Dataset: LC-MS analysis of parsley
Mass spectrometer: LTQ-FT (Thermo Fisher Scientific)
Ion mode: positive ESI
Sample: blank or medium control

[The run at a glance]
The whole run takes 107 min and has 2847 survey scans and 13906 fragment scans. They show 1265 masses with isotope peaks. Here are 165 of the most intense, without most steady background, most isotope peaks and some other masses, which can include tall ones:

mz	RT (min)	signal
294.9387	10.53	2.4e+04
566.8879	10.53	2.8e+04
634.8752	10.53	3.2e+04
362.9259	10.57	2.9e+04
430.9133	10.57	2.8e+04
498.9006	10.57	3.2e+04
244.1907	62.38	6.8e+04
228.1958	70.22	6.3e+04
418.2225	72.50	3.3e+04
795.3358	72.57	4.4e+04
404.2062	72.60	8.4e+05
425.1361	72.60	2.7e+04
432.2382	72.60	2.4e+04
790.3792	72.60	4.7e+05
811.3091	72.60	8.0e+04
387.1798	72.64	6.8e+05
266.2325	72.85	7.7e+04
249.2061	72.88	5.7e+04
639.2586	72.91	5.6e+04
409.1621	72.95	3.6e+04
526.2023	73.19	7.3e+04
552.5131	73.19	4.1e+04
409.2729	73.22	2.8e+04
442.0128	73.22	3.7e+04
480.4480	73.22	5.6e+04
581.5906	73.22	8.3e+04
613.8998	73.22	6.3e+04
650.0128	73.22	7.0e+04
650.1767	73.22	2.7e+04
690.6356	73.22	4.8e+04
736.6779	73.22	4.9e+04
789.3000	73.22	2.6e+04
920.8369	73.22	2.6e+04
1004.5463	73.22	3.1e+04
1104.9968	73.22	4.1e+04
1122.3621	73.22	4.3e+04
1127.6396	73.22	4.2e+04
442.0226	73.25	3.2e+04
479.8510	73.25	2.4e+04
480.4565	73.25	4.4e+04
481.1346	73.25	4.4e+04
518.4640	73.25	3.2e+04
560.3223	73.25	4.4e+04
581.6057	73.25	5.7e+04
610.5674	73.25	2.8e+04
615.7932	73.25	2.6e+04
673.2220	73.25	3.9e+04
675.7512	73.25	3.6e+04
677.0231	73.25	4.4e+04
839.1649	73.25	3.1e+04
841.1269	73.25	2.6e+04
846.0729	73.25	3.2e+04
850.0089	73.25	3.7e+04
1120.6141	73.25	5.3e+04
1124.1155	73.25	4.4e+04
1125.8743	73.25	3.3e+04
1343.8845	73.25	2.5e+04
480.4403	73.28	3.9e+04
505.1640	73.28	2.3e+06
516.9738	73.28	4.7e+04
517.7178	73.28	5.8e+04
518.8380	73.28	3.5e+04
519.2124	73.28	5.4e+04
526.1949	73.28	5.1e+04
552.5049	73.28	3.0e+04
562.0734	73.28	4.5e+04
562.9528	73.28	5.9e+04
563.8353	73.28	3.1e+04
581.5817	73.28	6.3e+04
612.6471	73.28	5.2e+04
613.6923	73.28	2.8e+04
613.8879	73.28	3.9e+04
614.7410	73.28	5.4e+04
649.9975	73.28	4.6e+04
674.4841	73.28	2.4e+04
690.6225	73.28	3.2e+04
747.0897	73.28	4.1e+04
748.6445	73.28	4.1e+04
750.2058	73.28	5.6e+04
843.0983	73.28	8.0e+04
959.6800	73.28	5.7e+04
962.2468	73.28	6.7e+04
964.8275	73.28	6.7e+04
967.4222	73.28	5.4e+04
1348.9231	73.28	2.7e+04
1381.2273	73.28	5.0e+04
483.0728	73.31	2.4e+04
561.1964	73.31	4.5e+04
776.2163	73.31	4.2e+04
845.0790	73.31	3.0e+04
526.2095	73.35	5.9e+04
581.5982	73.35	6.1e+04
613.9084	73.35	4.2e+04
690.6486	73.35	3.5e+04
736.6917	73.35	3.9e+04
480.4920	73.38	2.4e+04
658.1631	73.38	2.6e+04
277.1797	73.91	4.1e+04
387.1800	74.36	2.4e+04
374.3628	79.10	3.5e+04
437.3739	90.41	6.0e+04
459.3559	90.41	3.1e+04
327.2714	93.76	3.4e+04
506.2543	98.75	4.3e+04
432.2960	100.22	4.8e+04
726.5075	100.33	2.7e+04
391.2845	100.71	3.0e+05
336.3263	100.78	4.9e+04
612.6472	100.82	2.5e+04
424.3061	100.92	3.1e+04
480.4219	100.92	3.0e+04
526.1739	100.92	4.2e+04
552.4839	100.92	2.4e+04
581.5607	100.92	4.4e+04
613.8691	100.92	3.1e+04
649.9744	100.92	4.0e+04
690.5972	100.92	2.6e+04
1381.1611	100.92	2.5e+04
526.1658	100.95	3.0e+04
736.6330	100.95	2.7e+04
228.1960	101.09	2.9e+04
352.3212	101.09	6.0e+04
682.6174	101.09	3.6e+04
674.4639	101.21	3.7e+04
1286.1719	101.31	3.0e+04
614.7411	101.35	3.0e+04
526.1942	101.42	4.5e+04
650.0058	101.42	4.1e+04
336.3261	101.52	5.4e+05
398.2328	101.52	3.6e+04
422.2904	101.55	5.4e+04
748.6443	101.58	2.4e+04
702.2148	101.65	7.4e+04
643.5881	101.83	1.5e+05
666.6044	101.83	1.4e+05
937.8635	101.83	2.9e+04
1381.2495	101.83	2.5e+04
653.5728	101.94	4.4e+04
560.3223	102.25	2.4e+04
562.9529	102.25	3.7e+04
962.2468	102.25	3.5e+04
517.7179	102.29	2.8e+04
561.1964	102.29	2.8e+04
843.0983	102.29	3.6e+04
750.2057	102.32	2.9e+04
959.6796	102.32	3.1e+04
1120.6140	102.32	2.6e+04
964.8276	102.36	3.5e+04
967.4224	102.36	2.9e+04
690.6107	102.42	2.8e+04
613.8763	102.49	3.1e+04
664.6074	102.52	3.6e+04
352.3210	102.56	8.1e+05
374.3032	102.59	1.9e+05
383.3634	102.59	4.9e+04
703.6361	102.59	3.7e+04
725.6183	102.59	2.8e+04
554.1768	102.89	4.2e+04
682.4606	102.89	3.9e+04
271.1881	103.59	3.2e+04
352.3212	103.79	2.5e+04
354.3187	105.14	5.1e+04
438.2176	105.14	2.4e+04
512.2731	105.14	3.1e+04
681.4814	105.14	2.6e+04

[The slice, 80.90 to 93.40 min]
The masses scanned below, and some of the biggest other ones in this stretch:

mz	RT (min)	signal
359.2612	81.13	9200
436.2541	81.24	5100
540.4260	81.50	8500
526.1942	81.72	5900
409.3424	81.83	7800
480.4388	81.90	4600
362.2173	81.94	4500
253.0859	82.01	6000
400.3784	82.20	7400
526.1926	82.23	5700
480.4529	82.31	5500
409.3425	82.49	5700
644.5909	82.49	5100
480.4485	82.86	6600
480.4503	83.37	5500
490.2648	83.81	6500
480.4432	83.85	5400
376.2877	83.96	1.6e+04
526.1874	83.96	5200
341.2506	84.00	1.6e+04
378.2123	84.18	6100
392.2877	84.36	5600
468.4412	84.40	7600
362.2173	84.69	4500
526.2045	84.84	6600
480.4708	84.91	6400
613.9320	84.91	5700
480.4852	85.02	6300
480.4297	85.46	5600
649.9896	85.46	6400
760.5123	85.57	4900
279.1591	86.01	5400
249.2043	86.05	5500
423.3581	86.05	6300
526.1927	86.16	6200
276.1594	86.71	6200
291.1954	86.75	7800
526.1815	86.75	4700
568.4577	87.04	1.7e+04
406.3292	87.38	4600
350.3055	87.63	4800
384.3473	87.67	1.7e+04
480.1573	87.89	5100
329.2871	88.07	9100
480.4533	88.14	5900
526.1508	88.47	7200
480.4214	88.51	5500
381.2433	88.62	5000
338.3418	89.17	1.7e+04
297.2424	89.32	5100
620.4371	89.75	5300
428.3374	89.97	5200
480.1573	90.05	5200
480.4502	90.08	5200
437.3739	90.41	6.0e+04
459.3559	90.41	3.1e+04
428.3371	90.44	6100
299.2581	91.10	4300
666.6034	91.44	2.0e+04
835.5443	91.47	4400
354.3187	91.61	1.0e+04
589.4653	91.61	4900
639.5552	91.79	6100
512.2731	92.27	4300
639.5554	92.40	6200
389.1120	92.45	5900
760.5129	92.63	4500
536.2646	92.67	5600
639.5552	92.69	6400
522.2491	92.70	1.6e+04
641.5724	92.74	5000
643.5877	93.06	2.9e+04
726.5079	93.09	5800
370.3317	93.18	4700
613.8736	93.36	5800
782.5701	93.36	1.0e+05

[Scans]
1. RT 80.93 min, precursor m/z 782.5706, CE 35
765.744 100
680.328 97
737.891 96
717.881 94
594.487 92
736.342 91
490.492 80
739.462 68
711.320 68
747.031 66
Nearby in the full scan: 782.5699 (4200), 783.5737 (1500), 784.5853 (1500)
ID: Ion formula probably C44H81NO8P+. This scan alone may not settle the call. Much of the strong signal is not assigned to this ion.

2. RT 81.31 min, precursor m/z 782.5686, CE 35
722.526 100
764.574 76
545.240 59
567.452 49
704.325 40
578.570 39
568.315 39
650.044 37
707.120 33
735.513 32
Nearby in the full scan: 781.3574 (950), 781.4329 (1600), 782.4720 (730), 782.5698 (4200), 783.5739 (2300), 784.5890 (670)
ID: Likely the lipid PC 36:4 (C44H80NO8P, [M+H]+). Much of the strong signal is not assigned to this ion.

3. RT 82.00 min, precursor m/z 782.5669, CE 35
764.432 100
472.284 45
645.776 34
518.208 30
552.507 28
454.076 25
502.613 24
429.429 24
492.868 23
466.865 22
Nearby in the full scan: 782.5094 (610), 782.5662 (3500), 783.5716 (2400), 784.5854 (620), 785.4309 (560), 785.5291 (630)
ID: Ion formula probably C44H81NO8P+. This scan alone may not settle the call. Much of the strong signal is not assigned to this ion.

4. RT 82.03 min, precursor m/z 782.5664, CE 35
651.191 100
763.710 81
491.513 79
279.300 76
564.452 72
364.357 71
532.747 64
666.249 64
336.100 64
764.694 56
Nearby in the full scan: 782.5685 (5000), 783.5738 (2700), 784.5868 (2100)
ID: Ion formula probably C44H81NO8P+. This scan alone may not settle the call. Much of the strong signal is not assigned to this ion.

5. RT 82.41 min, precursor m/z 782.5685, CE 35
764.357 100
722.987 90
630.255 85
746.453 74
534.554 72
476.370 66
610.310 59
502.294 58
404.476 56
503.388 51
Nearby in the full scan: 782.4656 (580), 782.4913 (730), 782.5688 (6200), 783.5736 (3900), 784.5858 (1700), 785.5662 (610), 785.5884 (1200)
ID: Ion formula probably C44H81NO8P+. Much of the strong signal is not assigned to this ion.

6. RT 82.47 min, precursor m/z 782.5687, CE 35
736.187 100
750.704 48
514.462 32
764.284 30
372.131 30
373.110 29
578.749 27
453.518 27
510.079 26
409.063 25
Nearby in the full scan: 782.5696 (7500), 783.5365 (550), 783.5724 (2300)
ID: Ion formula probably C44H81NO8P+. Much of the strong signal is not assigned to this ion.

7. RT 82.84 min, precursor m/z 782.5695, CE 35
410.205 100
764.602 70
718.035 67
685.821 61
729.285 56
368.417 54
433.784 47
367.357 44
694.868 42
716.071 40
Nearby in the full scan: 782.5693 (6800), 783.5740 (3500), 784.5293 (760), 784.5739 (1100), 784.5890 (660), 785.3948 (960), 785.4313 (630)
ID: Ion formula probably C44H81NO8P+. Much of the strong signal is not assigned to this ion.

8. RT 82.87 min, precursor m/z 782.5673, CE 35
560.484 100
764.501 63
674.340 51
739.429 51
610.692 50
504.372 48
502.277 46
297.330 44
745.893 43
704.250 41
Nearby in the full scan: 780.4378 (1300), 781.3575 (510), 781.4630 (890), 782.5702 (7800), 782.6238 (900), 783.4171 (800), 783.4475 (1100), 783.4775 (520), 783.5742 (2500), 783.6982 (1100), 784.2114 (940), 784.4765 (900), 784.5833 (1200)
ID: Ion formula probably C44H81NO8P+. This scan alone may not settle the call. Much of the strong signal is not assigned to this ion.

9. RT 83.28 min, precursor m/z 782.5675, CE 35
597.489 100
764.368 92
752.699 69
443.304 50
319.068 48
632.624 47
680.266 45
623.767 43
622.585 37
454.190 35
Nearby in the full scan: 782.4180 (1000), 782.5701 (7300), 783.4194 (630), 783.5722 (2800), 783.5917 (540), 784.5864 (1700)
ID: Ion formula probably C44H81NO8P+. This scan alone may not settle the call. Much of the strong signal is not assigned to this ion.

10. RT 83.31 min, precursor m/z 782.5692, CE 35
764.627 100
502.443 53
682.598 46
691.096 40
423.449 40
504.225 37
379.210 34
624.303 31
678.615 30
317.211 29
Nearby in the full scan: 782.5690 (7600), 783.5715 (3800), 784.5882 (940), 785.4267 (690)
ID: Ion formula probably C44H81NO8P+. Much of the strong signal is not assigned to this ion.

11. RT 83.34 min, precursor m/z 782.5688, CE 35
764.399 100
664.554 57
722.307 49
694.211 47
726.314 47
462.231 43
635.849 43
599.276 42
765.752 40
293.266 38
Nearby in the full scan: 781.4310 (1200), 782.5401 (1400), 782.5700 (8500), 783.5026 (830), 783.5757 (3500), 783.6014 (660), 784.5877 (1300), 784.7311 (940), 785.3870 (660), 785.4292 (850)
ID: Ion formula probably C44H81NO8P+. Much of the strong signal is not assigned to this ion.

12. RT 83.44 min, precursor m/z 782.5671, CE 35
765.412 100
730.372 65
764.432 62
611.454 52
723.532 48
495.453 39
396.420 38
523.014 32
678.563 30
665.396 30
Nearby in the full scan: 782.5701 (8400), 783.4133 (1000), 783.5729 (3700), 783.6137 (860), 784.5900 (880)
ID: Ion formula probably C44H81NO8P+. This scan alone may not settle the call.

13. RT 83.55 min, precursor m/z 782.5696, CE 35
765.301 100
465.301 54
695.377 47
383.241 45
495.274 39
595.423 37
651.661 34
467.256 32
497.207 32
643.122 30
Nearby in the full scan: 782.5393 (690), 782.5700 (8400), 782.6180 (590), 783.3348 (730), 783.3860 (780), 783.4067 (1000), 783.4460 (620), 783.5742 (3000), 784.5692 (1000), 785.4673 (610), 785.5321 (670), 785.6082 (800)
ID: Ion formula probably C44H81NO8P+. Much of the strong signal is not assigned to this ion.

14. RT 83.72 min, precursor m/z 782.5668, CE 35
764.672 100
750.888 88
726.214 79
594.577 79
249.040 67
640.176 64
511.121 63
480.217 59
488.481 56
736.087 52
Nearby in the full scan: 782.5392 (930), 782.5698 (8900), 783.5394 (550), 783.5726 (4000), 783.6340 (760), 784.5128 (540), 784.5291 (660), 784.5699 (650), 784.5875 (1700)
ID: Ion formula probably C44H81NO8P+. This scan alone may not settle the call.

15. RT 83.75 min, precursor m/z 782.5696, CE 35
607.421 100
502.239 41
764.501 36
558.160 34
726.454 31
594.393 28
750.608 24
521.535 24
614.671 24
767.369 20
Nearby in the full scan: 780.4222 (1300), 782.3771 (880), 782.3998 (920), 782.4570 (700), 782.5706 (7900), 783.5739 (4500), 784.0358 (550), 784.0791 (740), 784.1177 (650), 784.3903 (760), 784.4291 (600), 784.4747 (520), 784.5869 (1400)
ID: Ion formula probably C44H81NO8P+. Much of the strong signal is not assigned to this ion.

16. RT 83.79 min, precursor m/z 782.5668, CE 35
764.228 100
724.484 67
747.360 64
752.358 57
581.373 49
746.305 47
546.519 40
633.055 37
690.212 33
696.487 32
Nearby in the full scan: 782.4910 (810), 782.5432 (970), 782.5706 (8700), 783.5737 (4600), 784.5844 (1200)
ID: Ion formula probably C44H81NO8P+. This scan alone may not settle the call. Much of the strong signal is not assigned to this ion.

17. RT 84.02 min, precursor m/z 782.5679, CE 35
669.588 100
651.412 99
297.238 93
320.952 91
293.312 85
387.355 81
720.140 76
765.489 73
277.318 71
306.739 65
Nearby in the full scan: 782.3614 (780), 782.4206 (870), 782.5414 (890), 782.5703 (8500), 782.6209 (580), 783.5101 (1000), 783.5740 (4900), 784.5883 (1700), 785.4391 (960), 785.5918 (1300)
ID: Ion formula probably C44H81NO8P+. Much of the strong signal is not assigned to this ion.

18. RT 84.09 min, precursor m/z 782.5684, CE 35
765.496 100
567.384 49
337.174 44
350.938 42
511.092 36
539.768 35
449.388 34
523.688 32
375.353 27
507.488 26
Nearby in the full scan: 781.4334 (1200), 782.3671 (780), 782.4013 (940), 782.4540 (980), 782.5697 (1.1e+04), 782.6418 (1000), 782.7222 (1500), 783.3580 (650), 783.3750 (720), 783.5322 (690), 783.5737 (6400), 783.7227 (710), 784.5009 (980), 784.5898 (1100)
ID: Ion formula probably C44H81NO8P+. This scan alone may not settle the call. Much of the strong signal is not assigned to this ion.

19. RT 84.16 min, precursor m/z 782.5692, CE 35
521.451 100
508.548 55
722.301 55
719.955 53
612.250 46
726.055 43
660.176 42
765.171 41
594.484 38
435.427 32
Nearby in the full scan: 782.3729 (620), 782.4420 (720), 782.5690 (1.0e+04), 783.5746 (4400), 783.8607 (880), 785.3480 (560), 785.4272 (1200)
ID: Ion formula probably C44H81NO8P+. This scan alone may not settle the call. Much of the strong signal is not assigned to this ion.

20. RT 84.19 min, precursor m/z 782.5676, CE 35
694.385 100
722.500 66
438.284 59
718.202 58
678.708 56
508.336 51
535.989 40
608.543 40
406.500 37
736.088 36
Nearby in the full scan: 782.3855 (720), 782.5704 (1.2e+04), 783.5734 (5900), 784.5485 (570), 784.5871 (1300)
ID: Ion formula probably C44H81NO8P+. Much of the strong signal is not assigned to this ion.

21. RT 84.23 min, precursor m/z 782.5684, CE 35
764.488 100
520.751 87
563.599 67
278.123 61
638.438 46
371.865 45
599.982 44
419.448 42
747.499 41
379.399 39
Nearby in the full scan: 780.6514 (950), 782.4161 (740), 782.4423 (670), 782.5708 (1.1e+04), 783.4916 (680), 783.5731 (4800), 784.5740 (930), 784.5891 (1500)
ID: Ion formula probably C44H81NO8P+. Much of the strong signal is not assigned to this ion.

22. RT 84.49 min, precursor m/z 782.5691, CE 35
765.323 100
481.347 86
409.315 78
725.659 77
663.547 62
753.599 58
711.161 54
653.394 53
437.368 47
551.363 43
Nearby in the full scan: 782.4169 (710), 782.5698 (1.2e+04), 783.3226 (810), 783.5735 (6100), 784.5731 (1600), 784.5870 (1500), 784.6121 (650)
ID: Ion formula probably C44H81NO8P+. Much of the strong signal is not assigned to this ion.

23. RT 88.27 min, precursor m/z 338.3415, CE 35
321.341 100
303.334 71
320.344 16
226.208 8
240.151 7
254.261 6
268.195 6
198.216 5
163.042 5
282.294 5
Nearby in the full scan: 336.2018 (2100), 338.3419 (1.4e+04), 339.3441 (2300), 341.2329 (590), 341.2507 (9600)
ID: Ion formula probably C22H44NO+.

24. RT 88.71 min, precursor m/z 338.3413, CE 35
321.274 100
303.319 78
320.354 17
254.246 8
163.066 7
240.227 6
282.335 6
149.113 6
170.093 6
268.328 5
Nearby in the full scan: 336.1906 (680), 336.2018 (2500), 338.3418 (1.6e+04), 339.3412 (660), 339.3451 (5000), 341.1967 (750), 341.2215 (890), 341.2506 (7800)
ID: Ion formula probably C22H44NO+. This spectrum alone may not be enough to confirm it. Much of the strong signal is not assigned to this ion.

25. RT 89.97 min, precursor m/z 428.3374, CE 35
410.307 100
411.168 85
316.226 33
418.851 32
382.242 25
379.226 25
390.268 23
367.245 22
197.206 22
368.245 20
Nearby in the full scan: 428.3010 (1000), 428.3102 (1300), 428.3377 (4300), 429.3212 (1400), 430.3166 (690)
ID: Ion formula probably C24H46NO5+. This scan alone may not settle the call. Much of the strong signal is not assigned to this ion.

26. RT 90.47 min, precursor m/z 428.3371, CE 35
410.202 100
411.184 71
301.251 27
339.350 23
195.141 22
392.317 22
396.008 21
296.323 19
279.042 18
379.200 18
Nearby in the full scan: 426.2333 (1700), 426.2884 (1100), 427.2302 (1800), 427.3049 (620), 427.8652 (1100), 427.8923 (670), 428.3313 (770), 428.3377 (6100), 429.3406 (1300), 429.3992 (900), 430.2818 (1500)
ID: Ion formula probably C24H46NO5+. This scan alone may not settle the call. Much of the strong signal is not assigned to this ion.

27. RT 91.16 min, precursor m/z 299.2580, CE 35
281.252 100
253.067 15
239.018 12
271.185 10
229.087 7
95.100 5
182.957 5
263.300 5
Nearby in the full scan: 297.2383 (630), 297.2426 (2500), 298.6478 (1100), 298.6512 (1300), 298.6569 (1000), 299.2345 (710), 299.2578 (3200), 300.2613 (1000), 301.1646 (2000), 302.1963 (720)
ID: Ion formula probably C18H35O3+. The spectrum may be mixed.

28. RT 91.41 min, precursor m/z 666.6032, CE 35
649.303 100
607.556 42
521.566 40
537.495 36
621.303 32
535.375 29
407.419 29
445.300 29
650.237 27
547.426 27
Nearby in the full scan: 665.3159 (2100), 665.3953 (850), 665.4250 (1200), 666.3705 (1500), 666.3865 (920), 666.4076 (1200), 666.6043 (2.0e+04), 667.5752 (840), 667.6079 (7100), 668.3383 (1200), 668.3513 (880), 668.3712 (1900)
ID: Ion formula probably C41H80NO5+. Much of the strong signal is not assigned to this ion.

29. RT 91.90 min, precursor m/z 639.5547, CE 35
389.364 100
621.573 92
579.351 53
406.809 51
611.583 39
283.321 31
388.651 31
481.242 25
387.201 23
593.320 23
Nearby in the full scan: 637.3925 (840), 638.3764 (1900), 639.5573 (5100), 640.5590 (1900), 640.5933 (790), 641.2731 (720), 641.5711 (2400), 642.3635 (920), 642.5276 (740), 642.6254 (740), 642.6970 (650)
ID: Ion formula probably C39H75O6+. Much of the strong signal is not assigned to this ion.

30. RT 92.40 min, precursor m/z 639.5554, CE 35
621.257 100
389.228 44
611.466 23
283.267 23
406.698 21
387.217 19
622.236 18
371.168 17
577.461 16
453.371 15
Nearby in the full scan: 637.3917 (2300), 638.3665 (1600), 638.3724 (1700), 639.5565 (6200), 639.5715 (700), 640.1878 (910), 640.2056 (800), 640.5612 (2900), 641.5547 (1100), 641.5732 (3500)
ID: Ion formula probably C39H75O6+. This scan alone may not settle the call. Much of the strong signal is not assigned to this ion.

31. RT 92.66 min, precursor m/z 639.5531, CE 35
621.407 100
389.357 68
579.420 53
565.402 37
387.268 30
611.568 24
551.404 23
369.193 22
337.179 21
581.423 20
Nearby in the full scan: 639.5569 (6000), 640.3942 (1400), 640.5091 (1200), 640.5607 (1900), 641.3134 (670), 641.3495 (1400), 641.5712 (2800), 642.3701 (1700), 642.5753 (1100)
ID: Ion formula probably C39H75O6+. This scan alone may not settle the call. Much of the strong signal is not assigned to this ion.

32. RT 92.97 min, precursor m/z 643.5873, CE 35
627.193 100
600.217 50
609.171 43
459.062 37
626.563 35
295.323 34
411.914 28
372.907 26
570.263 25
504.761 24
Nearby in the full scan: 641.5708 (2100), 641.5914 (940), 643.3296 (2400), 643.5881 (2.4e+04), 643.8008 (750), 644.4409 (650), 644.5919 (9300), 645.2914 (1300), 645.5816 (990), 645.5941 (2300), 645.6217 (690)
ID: Neutral losses: NH3 to 626.563. No confident formula. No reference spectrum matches.

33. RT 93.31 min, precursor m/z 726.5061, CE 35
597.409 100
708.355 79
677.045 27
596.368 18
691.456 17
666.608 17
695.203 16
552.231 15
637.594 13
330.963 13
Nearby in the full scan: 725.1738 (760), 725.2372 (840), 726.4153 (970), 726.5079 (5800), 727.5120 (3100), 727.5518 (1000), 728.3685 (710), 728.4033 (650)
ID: Ion formula probably C40H73NO8P+. Much of the strong signal is not assigned to this ion.

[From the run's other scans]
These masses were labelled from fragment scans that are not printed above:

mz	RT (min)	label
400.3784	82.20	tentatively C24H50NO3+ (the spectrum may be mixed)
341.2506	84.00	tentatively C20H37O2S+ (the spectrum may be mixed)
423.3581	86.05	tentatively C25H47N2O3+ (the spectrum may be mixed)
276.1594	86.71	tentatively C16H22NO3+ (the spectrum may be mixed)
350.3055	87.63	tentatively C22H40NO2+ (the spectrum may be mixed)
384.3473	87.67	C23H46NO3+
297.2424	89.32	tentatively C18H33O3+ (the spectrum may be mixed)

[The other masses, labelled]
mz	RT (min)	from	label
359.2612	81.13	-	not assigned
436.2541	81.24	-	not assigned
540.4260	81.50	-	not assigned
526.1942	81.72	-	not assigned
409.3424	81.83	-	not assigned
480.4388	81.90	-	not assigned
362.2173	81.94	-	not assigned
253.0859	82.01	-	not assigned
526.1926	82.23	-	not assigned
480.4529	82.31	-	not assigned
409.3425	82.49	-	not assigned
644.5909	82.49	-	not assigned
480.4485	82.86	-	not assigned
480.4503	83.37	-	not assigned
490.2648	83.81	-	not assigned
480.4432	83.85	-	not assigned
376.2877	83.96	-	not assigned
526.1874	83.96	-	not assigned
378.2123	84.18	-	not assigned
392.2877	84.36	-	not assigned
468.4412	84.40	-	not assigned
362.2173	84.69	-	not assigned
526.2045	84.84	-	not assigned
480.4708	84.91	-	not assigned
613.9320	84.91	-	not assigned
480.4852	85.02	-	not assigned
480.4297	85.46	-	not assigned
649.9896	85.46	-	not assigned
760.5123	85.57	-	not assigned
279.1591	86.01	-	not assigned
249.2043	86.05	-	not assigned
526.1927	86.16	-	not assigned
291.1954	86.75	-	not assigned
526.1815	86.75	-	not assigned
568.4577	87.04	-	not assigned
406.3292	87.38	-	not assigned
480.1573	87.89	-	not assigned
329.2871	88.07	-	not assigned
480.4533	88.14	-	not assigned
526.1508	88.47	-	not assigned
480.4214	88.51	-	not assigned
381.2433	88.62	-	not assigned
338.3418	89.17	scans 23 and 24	tentatively C22H44NO+
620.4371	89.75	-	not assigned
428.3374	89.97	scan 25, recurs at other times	tentatively C24H46NO5+ (the spectrum may be mixed) (perhaps background, or a peak's tail)
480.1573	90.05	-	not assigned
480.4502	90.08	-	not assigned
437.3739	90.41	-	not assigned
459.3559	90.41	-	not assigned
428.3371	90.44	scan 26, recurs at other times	tentatively C24H46NO5+ (the spectrum may be mixed) (perhaps background, or a peak's tail)
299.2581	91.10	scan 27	tentatively C18H35O3+ (the spectrum may be mixed)
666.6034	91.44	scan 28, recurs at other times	tentatively C41H80NO5+ (the spectrum may be mixed) (perhaps background, or a peak's tail)
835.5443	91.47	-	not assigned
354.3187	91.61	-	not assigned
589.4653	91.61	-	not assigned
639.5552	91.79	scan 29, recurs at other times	tentatively C39H75O6+ (the spectrum may be mixed) (perhaps background, or a peak's tail)
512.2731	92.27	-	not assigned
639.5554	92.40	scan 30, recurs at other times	tentatively C39H75O6+ (the spectrum may be mixed) (perhaps background, or a peak's tail)
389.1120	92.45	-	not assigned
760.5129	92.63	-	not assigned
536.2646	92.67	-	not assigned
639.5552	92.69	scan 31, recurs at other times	tentatively C39H75O6+ (the spectrum may be mixed) (perhaps background, or a peak's tail)
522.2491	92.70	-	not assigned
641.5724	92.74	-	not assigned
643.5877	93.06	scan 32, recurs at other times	not assigned (perhaps background, or a peak's tail)
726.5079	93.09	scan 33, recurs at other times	tentatively C40H73NO8P+ (the spectrum may be mixed) (perhaps background, or a peak's tail)
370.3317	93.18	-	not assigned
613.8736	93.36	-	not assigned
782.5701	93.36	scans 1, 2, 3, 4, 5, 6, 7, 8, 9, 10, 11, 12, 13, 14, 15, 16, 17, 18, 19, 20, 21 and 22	likely PC 36:4, C44H80NO8P [M+H]+ (the spectrum may be mixed)